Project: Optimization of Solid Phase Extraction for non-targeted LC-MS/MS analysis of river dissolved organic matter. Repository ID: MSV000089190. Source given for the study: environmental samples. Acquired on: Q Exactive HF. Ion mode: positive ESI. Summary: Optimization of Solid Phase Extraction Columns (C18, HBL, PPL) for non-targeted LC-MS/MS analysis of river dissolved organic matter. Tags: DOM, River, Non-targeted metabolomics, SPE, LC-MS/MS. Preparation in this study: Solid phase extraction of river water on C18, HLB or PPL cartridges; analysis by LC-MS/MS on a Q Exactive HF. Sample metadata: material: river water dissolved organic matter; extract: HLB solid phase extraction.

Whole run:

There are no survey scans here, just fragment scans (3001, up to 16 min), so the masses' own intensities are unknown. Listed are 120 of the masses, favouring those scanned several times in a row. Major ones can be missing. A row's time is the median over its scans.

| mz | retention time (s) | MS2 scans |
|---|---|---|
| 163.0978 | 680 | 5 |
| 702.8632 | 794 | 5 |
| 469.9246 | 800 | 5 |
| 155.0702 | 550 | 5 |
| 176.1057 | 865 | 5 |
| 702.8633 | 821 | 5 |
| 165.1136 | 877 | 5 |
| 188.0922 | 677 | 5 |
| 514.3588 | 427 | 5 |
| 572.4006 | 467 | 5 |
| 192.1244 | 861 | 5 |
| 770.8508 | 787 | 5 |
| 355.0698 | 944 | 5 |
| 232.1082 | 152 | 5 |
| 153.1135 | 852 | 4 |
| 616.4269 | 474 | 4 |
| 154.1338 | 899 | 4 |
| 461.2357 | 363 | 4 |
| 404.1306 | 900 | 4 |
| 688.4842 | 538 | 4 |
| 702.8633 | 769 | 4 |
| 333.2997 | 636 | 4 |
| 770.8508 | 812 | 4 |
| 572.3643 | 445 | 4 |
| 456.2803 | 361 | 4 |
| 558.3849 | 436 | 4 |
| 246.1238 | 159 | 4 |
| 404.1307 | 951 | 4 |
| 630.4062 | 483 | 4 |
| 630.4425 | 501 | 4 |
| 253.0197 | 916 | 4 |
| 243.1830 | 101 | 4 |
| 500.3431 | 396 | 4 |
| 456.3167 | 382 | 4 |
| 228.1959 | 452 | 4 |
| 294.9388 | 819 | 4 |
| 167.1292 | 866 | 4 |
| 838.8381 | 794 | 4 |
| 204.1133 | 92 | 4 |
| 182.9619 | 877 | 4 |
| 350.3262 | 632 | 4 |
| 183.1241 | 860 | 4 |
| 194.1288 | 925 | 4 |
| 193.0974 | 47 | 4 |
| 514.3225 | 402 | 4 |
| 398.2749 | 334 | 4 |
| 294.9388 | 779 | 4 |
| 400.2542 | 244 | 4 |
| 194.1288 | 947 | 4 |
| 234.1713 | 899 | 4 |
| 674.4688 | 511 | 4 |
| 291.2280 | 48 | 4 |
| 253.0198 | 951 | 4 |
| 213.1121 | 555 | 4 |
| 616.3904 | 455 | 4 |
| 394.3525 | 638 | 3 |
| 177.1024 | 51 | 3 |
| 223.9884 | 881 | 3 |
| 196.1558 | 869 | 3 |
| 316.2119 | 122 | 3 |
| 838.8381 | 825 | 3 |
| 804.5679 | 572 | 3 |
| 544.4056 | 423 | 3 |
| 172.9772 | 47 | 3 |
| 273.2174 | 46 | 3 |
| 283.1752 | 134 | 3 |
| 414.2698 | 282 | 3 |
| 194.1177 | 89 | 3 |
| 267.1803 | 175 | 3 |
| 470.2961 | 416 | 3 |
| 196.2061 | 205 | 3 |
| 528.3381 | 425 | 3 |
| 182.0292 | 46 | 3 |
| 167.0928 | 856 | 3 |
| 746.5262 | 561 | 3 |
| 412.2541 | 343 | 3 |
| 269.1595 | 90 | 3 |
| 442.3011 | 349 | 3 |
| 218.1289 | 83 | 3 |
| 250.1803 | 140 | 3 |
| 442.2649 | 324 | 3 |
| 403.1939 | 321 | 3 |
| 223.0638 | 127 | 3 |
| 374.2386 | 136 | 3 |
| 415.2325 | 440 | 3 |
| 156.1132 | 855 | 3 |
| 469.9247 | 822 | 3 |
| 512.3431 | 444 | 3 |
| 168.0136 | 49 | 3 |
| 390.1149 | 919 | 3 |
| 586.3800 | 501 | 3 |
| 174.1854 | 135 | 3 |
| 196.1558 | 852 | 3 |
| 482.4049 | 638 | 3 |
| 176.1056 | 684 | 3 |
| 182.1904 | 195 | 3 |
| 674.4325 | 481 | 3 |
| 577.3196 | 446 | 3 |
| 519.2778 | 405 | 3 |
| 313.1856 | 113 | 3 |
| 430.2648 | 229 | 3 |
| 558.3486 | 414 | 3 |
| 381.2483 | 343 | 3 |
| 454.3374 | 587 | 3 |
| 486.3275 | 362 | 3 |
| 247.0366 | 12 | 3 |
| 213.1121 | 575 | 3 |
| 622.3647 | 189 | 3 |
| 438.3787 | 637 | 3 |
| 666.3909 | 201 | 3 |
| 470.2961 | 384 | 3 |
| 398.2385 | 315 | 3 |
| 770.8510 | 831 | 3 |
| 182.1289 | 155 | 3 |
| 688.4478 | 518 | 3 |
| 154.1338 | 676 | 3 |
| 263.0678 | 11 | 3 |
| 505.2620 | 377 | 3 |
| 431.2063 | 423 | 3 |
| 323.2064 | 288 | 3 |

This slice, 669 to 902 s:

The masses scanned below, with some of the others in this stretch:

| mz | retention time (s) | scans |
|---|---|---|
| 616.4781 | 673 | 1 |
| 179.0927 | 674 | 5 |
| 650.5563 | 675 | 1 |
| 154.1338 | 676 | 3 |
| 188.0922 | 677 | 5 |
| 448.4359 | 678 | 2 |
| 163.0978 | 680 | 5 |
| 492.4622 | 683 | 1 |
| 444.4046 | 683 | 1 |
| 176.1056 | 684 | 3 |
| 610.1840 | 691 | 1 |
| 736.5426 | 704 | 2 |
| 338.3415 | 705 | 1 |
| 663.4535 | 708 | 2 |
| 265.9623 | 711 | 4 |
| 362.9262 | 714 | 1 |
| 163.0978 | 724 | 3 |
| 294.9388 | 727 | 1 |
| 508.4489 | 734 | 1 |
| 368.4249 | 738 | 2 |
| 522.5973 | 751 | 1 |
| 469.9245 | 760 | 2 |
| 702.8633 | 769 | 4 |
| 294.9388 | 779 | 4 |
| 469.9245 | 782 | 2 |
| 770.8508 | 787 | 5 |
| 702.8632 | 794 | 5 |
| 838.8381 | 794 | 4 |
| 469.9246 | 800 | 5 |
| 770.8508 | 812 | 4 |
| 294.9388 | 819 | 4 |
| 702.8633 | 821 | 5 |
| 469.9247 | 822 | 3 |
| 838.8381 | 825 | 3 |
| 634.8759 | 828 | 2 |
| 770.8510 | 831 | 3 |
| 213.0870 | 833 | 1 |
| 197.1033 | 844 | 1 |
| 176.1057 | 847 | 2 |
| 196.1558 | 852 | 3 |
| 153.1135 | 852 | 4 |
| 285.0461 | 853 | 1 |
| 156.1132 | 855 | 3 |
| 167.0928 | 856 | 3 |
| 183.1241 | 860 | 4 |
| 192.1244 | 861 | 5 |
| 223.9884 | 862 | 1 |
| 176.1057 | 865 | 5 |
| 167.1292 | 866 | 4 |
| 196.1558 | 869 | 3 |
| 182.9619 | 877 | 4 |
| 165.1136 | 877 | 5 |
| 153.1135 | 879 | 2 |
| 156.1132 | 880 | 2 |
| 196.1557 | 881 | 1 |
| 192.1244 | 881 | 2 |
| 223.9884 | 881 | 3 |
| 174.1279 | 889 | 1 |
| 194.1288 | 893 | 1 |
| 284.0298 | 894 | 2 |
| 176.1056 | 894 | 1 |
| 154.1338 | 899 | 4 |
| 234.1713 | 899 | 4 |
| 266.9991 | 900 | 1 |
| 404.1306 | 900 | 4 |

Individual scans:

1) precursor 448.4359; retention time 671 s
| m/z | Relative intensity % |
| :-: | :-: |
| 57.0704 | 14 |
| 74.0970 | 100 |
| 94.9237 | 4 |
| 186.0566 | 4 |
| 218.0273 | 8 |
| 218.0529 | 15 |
By mass alone: 74.0970 C4H12N+, 57.0704 C4H9+. Formula: undetermined. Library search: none.

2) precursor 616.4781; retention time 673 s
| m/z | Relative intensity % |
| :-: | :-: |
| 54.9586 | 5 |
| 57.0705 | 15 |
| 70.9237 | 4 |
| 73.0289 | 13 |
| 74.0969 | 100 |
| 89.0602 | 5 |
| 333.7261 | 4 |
Tentative formulas, best first: C34H66NO8+ 0.65. The first would be C34H65NO8 as [M+H]+. Under C34H66NO8+: fragment formulas: 74.0969 C4H12N+, 73.0289 C3H5O2+, 57.0705 C4H9+. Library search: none.

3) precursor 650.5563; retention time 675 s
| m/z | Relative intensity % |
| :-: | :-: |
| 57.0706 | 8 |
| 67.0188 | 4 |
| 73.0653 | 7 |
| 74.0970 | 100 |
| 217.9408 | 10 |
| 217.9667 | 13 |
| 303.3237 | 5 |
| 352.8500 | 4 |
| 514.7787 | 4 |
By mass alone: 74.0970 C4H12N+, 73.0653 C4H9O+. Tentative formulas, best first: C36H76NO8+ 0.50. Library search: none.

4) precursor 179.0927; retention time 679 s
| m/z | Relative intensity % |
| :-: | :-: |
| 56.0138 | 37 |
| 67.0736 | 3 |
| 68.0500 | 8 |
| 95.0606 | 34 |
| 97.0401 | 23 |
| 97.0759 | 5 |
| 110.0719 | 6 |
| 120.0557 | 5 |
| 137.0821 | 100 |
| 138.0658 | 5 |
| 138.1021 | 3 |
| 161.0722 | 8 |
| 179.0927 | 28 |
C8H11N4O+; most likely C8H10N4O as [M+H]+. No structure assigned.
Candidates for C8H10N4O [M+H]+, with the chance of each: 5-methyl-3-[(4-methylpyrazol-1-yl)methyl]-1,2,4-oxadiazole, Cc1cnn(Cc2noc(C)n2)c1, p=0.11; 5-methyl-3-[(5-methylpyrazol-1-yl)methyl]-1,2,4-oxadiazole, Cc1nc(Cn2nccc2C)no1, p=0.05; 5-methyl-3-[(3-methylpyrazol-1-yl)methyl]-1,2,4-oxadiazole, Cc1ccn(Cc2noc(C)n2)n1, p=0.04; other, p=0.80
Annotated peaks: 179.0927 C8H11N4O+ (precursor); 138.0658 C6H8N3O+ (loss of C2H3N); 137.0821 C6H9N4+ (loss of C2H2O); 120.0557 C6H6N3+ (loss of C2H5NO); 110.0719 C5H8N3+ (loss of C3H3NO); 97.0759 C5H9N2+ (loss of C3H2N2O); 97.0401 C4H5N2O+ (loss of C4H6N2); 95.0606 C5H7N2+ (loss of C3H4N2O); 68.0500 C4H6N+; 56.0138 C2H2NO+

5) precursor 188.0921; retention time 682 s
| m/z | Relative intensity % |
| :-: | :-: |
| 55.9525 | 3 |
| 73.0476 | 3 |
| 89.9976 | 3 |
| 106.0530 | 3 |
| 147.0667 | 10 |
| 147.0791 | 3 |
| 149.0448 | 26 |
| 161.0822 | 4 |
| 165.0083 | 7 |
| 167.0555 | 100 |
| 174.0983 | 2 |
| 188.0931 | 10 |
Reads as siloxane background ion.

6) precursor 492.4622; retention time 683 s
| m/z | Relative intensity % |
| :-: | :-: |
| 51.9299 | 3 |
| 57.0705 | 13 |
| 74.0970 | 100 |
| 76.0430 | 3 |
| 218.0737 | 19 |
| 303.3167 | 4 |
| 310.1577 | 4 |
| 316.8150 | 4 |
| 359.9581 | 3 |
Tentative composition C28H62NO5+. This ion alone may not settle the call.
Annotated peaks: 74.0970 C4H12N+; 57.0705 C4H9+

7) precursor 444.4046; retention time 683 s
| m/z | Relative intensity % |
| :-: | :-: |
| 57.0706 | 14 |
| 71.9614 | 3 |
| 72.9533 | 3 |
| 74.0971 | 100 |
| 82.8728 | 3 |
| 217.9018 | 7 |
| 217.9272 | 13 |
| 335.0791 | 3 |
Tentative composition C26H54NO4+.
Candidates for C26H53NO4 [M+H]+, with the chance of each: (1-hydroxy-3-octadecoxypropan-2-yl) N-butylcarbamate, CCCCCCCCCCCCCCCCCCOCC(CO)OC(=O)NCCCC, p=0.20; other, p=0.80
Annotated peaks: 74.0971 C4H12N+; 57.0706 C4H9+

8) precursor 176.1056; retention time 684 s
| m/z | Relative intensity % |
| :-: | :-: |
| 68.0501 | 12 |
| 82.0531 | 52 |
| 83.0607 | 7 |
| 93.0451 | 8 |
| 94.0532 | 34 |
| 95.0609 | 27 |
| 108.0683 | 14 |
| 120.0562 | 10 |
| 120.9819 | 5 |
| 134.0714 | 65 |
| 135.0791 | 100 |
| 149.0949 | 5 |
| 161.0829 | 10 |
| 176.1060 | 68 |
By mass alone: 134.0714 C7H8N3+, 120.0562 C6H6N3+. Formula: undetermined. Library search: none.

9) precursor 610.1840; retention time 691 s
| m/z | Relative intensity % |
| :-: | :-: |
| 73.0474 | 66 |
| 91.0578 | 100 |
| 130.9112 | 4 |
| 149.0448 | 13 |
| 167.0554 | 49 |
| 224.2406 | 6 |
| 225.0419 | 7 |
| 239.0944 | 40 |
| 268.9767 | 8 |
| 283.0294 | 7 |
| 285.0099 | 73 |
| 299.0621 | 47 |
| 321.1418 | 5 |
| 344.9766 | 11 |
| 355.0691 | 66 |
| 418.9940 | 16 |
Reads as siloxane background ion.

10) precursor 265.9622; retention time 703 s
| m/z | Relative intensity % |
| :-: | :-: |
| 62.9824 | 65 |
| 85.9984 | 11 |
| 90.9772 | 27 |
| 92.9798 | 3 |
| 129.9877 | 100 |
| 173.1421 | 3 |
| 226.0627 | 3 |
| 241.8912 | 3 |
Reads as inorganic or metal-containing ion.

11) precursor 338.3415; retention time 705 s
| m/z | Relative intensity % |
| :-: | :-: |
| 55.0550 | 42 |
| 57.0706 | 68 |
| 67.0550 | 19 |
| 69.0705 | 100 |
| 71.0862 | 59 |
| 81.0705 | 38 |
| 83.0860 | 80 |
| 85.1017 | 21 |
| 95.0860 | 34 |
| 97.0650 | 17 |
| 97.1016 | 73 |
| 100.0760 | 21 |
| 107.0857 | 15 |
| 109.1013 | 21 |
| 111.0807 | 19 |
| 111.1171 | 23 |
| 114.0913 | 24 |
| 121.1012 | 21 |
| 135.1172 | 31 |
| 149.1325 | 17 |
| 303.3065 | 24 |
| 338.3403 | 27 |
Likely the lipid FA 22:1 amide (C22H43NO, [M+H]+).
Annotated peaks: 338.3403 C22H44NO+ (precursor); 149.1325 C11H17+; 135.1172 C10H15+; 121.1012 C9H13+; 114.0913 C6H12NO+; 111.1171 C8H15+; 111.0807 C7H11O+; 109.1013 C8H13+; 107.0857 C8H11+; 100.0760 C5H10NO+; 97.1016 C7H13+; 97.0650 C6H9O+; 95.0860 C7H11+; 85.1017 C6H13+; 83.0860 C6H11+; 81.0705 C6H9+; 71.0862 C5H11+; 69.0705 C5H9+; 67.0550 C5H7+; 57.0706 C4H9+; 55.0550 C4H7+

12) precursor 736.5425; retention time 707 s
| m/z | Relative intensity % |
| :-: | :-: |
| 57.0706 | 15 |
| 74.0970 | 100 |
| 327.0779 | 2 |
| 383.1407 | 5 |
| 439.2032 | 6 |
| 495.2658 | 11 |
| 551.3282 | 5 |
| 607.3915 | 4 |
By mass alone: 74.0970 C4H12N+. Tentative formulas, best first: C46H75NO4P+ 0.11. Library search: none.

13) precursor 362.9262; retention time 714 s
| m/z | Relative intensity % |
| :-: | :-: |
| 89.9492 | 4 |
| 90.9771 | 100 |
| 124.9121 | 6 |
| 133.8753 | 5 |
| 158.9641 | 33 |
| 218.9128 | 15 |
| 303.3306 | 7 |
Reads as salt cluster ion.

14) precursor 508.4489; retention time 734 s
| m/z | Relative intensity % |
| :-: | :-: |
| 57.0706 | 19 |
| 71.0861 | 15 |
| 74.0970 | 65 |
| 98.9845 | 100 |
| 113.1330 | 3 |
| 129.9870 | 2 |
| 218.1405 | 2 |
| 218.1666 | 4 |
Tentative formulas, best first: C28H63NO4P+ 0.79. Under C28H63NO4P+: fragments: 98.9845 H4O4P+, 74.0970 C4H12N+, 71.0861 C5H11+, 57.0706 C4H9+. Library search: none.

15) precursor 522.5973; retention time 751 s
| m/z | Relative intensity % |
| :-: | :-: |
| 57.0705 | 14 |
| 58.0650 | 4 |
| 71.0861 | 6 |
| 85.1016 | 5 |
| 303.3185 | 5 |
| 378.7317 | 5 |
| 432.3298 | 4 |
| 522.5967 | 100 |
C36H76N+; most likely C36H75N as [M+H]+. No structure assigned. Likely class: Organonitrogen compounds.
Annotated peaks: 522.5967 C36H76N+ (precursor); 85.1016 C6H13+; 71.0861 C5H11+; 58.0650 C3H8N+; 57.0705 C4H9+

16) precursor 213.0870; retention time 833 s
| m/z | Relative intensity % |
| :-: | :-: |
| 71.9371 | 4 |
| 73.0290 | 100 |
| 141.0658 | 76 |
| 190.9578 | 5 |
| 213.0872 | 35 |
C9H13N2O4+; most likely C9H12N2O4 as [M+H]+. No structure assigned.
Annotated peaks: 213.0872 C9H13N2O4+ (precursor); 141.0658 C6H9N2O2+ (loss of C3H4O2); 73.0290 C3H5O2+

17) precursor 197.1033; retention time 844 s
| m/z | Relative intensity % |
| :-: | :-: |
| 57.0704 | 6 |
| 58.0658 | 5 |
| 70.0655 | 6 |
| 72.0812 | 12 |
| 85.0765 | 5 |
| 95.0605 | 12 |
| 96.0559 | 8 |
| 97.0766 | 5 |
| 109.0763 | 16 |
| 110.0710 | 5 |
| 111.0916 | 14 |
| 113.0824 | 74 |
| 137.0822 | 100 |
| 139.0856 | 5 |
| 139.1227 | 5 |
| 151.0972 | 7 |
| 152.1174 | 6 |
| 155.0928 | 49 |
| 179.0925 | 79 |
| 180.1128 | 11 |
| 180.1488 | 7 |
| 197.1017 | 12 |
C8H13N4O2+; most likely C8H12N4O2 as [M+H]+. No structure assigned.
Annotated peaks: 197.1017 C8H13N4O2+ (precursor); 179.0925 C8H11N4O+ (loss of H2O); 155.0928 C6H11N4O+ (loss of C2H2O); 151.0972 C7H11N4+ (loss of CH2O2); 137.0822 C6H9N4+ (loss of C2H4O2); 113.0824 C4H9N4+ (loss of C4H4O2); 111.0916 C6H11N2+ (loss of C2H2N2O2); 110.0710 C5H8N3+ (loss of C3H5NO2); 109.0763 C6H9N2+ (loss of C2H4N2O2); 97.0766 C5H9N2+; 96.0559 C4H6N3+; 95.0605 C5H7N2+; 85.0765 C4H9N2+; 72.0812 C4H10N+; 70.0655 C4H8N+; 58.0658 C3H8N+; 57.0704 C4H9+

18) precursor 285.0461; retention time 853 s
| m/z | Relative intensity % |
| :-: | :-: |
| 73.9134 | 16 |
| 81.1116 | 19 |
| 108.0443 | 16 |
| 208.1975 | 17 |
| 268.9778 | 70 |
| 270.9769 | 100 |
Reads as inorganic or metal-containing ion.

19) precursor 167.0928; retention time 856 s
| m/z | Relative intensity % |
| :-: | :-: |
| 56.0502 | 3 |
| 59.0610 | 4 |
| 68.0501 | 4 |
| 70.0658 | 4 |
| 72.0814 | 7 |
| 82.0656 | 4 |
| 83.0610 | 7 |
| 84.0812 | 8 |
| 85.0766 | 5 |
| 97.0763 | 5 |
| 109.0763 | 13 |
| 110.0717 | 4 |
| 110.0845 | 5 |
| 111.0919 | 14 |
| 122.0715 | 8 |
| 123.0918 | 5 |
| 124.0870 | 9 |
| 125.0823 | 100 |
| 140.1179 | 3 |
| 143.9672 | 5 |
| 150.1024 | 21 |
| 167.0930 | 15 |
Composition C7H11N4O+; not identified further. Likely class: Organonitrogen compounds.
Annotated peaks: 167.0930 C7H11N4O+ (precursor); 125.0823 C5H9N4+ (loss of C2H2O); 124.0870 C6H10N3+ (loss of HNCO); 122.0715 C6H8N3+ (loss of CH3NO); 111.0919 C6H11N2+ (loss of CN2O); 109.0763 C6H9N2+ (loss of CH2N2O); 97.0763 C5H9N2+ (loss of C2H2N2O); 85.0766 C4H9N2+ (loss of C3H2N2O); 84.0812 C5H10N+ (loss of C2HN3O); 83.0610 C4H7N2+ (loss of C3H4N2O); 82.0656 C5H8N+ (loss of C2H3N3O); 72.0814 C4H10N+ (loss of C3HN3O); 70.0658 C4H8N+ (loss of C3H3N3O); 68.0501 C4H6N+ (loss of C3H5N3O)

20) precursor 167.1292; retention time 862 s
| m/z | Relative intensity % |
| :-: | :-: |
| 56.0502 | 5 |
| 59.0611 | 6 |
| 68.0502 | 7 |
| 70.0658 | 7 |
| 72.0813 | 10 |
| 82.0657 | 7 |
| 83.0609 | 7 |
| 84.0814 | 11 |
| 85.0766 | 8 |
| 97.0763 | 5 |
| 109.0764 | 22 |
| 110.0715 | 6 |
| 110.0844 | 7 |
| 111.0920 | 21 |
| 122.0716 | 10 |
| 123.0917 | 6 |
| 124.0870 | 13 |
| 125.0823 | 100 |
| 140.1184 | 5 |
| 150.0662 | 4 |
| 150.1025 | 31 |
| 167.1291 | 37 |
C8H15N4+; most likely C8H14N4 as [M+H]+. No structure assigned.
Annotated peaks: 167.1291 C8H15N4+ (precursor); 150.1025 C8H12N3+ (loss of NH3); 140.1184 C7H14N3+ (loss of HCN); 125.0823 C5H9N4+ (loss of C3H6); 124.0870 C6H10N3+ (loss of C2H5N); 123.0917 C7H11N2+ (loss of CH4N2); 122.0716 C6H8N3+ (loss of C2H7N); 111.0920 C6H11N2+ (loss of C2H4N2); 110.0715 C5H8N3+ (loss of C3H7N); 109.0764 C6H9N2+ (loss of C2H6N2); 97.0763 C5H9N2+ (loss of C3H6N2); 85.0766 C4H9N2+ (loss of C4H6N2); 84.0814 C5H10N+ (loss of C3H5N3); 83.0609 C4H7N2+ (loss of C4H8N2); 82.0657 C5H8N+ (loss of C3H7N3); 72.0813 C4H10N+ (loss of C4H5N3); 70.0658 C4H8N+ (loss of C4H7N3); 68.0502 C4H6N+ (loss of C4H9N3); 59.0611 C2H7N2+; 56.0502 C3H6N+

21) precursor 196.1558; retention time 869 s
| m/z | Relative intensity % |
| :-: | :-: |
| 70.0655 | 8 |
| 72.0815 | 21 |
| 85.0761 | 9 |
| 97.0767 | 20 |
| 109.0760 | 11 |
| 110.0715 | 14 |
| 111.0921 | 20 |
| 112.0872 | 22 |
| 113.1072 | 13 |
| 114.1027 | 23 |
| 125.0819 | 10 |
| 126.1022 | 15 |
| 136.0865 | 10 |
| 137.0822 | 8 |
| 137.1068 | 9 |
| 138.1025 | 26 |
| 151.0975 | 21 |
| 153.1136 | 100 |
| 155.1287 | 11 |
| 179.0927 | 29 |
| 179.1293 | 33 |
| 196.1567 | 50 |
Composition C9H18N5+; not identified further.
Annotated peaks: 196.1567 C9H18N5+ (precursor); 179.1293 C9H15N4+ (loss of NH3); 155.1287 C7H15N4+ (loss of C2H3N); 153.1136 C7H13N4+ (loss of C2H5N); 151.0975 C7H11N4+ (loss of C2H7N); 138.1025 C7H12N3+ (loss of C2H6N2); 137.1068 C8H13N2+ (loss of CH5N3); 137.0822 C6H9N4+ (loss of C3H9N); 136.0865 C7H10N3+ (loss of C2H8N2); 126.1022 C6H12N3+ (loss of C3H6N2); 125.0819 C5H9N4+ (loss of C4H9N); 114.1027 C5H12N3+ (loss of C4H6N2); 113.1072 C6H13N2+ (loss of C3H5N3); 112.0872 C5H10N3+ (loss of C4H8N2); 111.0921 C6H11N2+ (loss of C3H7N3); 110.0715 C5H8N3+ (loss of C4H10N2); 109.0760 C6H9N2+ (loss of C3H9N3); 97.0767 C5H9N2+ (loss of C4H9N3); 85.0761 C4H9N2+; 72.0815 C4H10N+; 70.0655 C4H8N+

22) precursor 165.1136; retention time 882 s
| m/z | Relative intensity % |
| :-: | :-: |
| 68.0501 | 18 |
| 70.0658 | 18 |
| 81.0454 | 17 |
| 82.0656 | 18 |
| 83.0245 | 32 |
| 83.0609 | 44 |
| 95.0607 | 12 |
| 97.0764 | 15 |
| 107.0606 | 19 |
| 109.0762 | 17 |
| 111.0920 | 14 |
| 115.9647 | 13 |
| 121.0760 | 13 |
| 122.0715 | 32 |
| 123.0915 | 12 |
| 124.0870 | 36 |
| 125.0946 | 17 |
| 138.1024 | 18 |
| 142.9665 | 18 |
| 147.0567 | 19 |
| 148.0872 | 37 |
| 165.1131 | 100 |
Composition C8H13N4+; not identified further.
Annotated peaks: 165.1131 C8H13N4+ (precursor); 148.0872 C8H10N3+ (loss of NH3); 138.1024 C7H12N3+ (loss of HCN); 124.0870 C6H10N3+ (loss of C2H3N); 123.0915 C7H11N2+ (loss of CH2N2); 122.0715 C6H8N3+ (loss of C2H5N); 121.0760 C7H9N2+ (loss of CH4N2); 111.0920 C6H11N2+ (loss of C2H2N2); 109.0762 C6H9N2+ (loss of C2H4N2); 107.0606 C6H7N2+ (loss of C2H6N2); 97.0764 C5H9N2+ (loss of C3H4N2); 95.0607 C5H7N2+ (loss of C3H6N2); 83.0609 C4H7N2+ (loss of C4H6N2); 82.0656 C5H8N+ (loss of C3H5N3); 81.0454 C4H5N2+ (loss of C4H8N2); 70.0658 C4H8N+ (loss of C4H5N3); 68.0501 C4H6N+ (loss of C4H7N3)

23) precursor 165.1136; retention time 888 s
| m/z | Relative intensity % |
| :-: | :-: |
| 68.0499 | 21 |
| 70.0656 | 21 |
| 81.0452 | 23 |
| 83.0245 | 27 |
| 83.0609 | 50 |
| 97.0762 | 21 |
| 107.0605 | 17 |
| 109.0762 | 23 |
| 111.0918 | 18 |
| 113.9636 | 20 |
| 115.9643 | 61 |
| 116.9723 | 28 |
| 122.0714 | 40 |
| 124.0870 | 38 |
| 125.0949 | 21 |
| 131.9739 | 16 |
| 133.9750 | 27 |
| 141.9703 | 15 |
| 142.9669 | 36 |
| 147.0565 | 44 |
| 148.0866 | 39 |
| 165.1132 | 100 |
Composition C8H13N4+; not identified further.
Annotated peaks: 165.1132 C8H13N4+ (precursor); 148.0866 C8H10N3+ (loss of NH3); 124.0870 C6H10N3+ (loss of C2H3N); 122.0714 C6H8N3+ (loss of C2H5N); 111.0918 C6H11N2+ (loss of C2H2N2); 109.0762 C6H9N2+ (loss of C2H4N2); 107.0605 C6H7N2+ (loss of C2H6N2); 97.0762 C5H9N2+ (loss of C3H4N2); 83.0609 C4H7N2+ (loss of C4H6N2); 81.0452 C4H5N2+ (loss of C4H8N2); 70.0656 C4H8N+ (loss of C4H5N3); 68.0499 C4H6N+ (loss of C4H7N3)

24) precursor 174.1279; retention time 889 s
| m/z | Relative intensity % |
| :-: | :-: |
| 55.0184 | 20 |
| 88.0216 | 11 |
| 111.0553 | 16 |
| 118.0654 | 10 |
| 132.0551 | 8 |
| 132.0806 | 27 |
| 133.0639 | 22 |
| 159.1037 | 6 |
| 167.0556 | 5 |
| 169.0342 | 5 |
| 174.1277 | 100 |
Tentative composition C12H16N+. This spectrum alone may not be enough to confirm it.

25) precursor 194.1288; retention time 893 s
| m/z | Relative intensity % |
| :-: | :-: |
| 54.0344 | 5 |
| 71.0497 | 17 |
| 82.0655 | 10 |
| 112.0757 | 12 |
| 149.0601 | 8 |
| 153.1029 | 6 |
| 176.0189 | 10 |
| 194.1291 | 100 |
Composition C10H16N3O+; not identified further.
Annotated peaks: 194.1291 C10H16N3O+ (precursor); 153.1029 C8H13N2O+ (loss of C2H3N); 112.0757 C6H10NO+ (loss of C4H6N2); 82.0655 C5H8N+; 71.0497 C4H7O+; 54.0344 C3H4N+

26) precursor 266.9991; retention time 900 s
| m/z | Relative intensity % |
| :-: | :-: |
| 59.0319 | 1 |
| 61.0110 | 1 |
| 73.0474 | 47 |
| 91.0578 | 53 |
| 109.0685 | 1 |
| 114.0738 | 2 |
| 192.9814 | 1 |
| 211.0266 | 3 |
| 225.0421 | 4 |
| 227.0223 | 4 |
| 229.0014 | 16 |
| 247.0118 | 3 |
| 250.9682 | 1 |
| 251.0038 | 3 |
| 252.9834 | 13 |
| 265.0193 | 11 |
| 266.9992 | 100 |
Reads as metal adduct ion.

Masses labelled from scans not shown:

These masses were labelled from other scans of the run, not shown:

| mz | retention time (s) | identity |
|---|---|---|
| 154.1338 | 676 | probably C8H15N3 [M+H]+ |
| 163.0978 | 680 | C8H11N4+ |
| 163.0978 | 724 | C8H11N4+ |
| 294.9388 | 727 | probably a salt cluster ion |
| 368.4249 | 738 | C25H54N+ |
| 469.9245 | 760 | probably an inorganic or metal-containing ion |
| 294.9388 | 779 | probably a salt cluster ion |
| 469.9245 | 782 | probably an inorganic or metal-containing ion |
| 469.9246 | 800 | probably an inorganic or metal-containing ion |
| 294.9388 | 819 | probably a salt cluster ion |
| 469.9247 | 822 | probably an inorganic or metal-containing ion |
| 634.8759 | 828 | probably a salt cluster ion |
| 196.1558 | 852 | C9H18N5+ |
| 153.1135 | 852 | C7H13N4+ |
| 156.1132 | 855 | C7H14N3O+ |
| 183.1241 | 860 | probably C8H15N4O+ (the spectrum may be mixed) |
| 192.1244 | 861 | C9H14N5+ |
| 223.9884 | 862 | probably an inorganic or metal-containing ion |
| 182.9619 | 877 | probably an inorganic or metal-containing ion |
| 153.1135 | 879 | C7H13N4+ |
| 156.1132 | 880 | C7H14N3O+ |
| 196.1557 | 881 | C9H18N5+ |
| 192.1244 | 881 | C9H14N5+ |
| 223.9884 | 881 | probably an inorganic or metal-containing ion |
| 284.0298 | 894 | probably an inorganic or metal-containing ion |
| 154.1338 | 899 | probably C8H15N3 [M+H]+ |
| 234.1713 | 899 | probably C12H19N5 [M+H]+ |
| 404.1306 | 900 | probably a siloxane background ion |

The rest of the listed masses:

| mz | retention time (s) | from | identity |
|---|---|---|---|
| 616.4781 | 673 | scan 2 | unknown |
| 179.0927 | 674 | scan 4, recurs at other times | probably C8H10N4O [M+H]+ (perhaps background, or a peak's tail) |
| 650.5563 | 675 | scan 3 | unknown |
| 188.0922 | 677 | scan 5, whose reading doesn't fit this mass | unknown |
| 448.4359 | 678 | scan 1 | unknown |
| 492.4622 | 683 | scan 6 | tentatively C28H62NO5+ |
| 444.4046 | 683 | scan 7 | tentatively C26H54NO4+ |
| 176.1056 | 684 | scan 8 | unknown |
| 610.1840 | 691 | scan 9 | probably a siloxane background ion |
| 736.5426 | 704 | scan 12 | unknown |
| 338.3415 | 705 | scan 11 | likely FA 22:1 amide, C22H43NO [M+H]+, usually a lab contaminant |
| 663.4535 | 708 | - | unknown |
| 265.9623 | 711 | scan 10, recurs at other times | probably an inorganic or metal-containing ion (perhaps background, or a peak's tail) |
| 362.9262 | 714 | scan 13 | probably a salt cluster ion |
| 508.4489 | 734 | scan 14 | unknown |
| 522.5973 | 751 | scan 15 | probably C36H75N [M+H]+ |
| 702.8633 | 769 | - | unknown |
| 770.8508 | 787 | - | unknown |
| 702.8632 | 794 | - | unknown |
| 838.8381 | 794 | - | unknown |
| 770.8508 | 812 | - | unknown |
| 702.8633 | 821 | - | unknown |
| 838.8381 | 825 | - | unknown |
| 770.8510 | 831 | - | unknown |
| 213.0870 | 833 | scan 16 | probably C9H12N2O4 [M+H]+ |
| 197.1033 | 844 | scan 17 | probably C8H12N4O2 [M+H]+ |
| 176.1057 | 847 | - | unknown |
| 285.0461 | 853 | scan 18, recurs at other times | probably an inorganic or metal-containing ion (perhaps background, or a peak's tail) |
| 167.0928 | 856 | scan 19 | C7H11N4O+ |
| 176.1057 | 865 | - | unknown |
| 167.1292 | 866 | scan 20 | probably C8H14N4 [M+H]+ |
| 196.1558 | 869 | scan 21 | C9H18N5+ |
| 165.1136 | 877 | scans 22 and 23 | C8H13N4+ |
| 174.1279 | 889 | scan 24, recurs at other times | tentatively C12H16N+ (perhaps background, or a peak's tail) |
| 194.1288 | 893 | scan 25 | C10H16N3O+ |
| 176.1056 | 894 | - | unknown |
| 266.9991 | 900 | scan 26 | probably a metal adduct ion |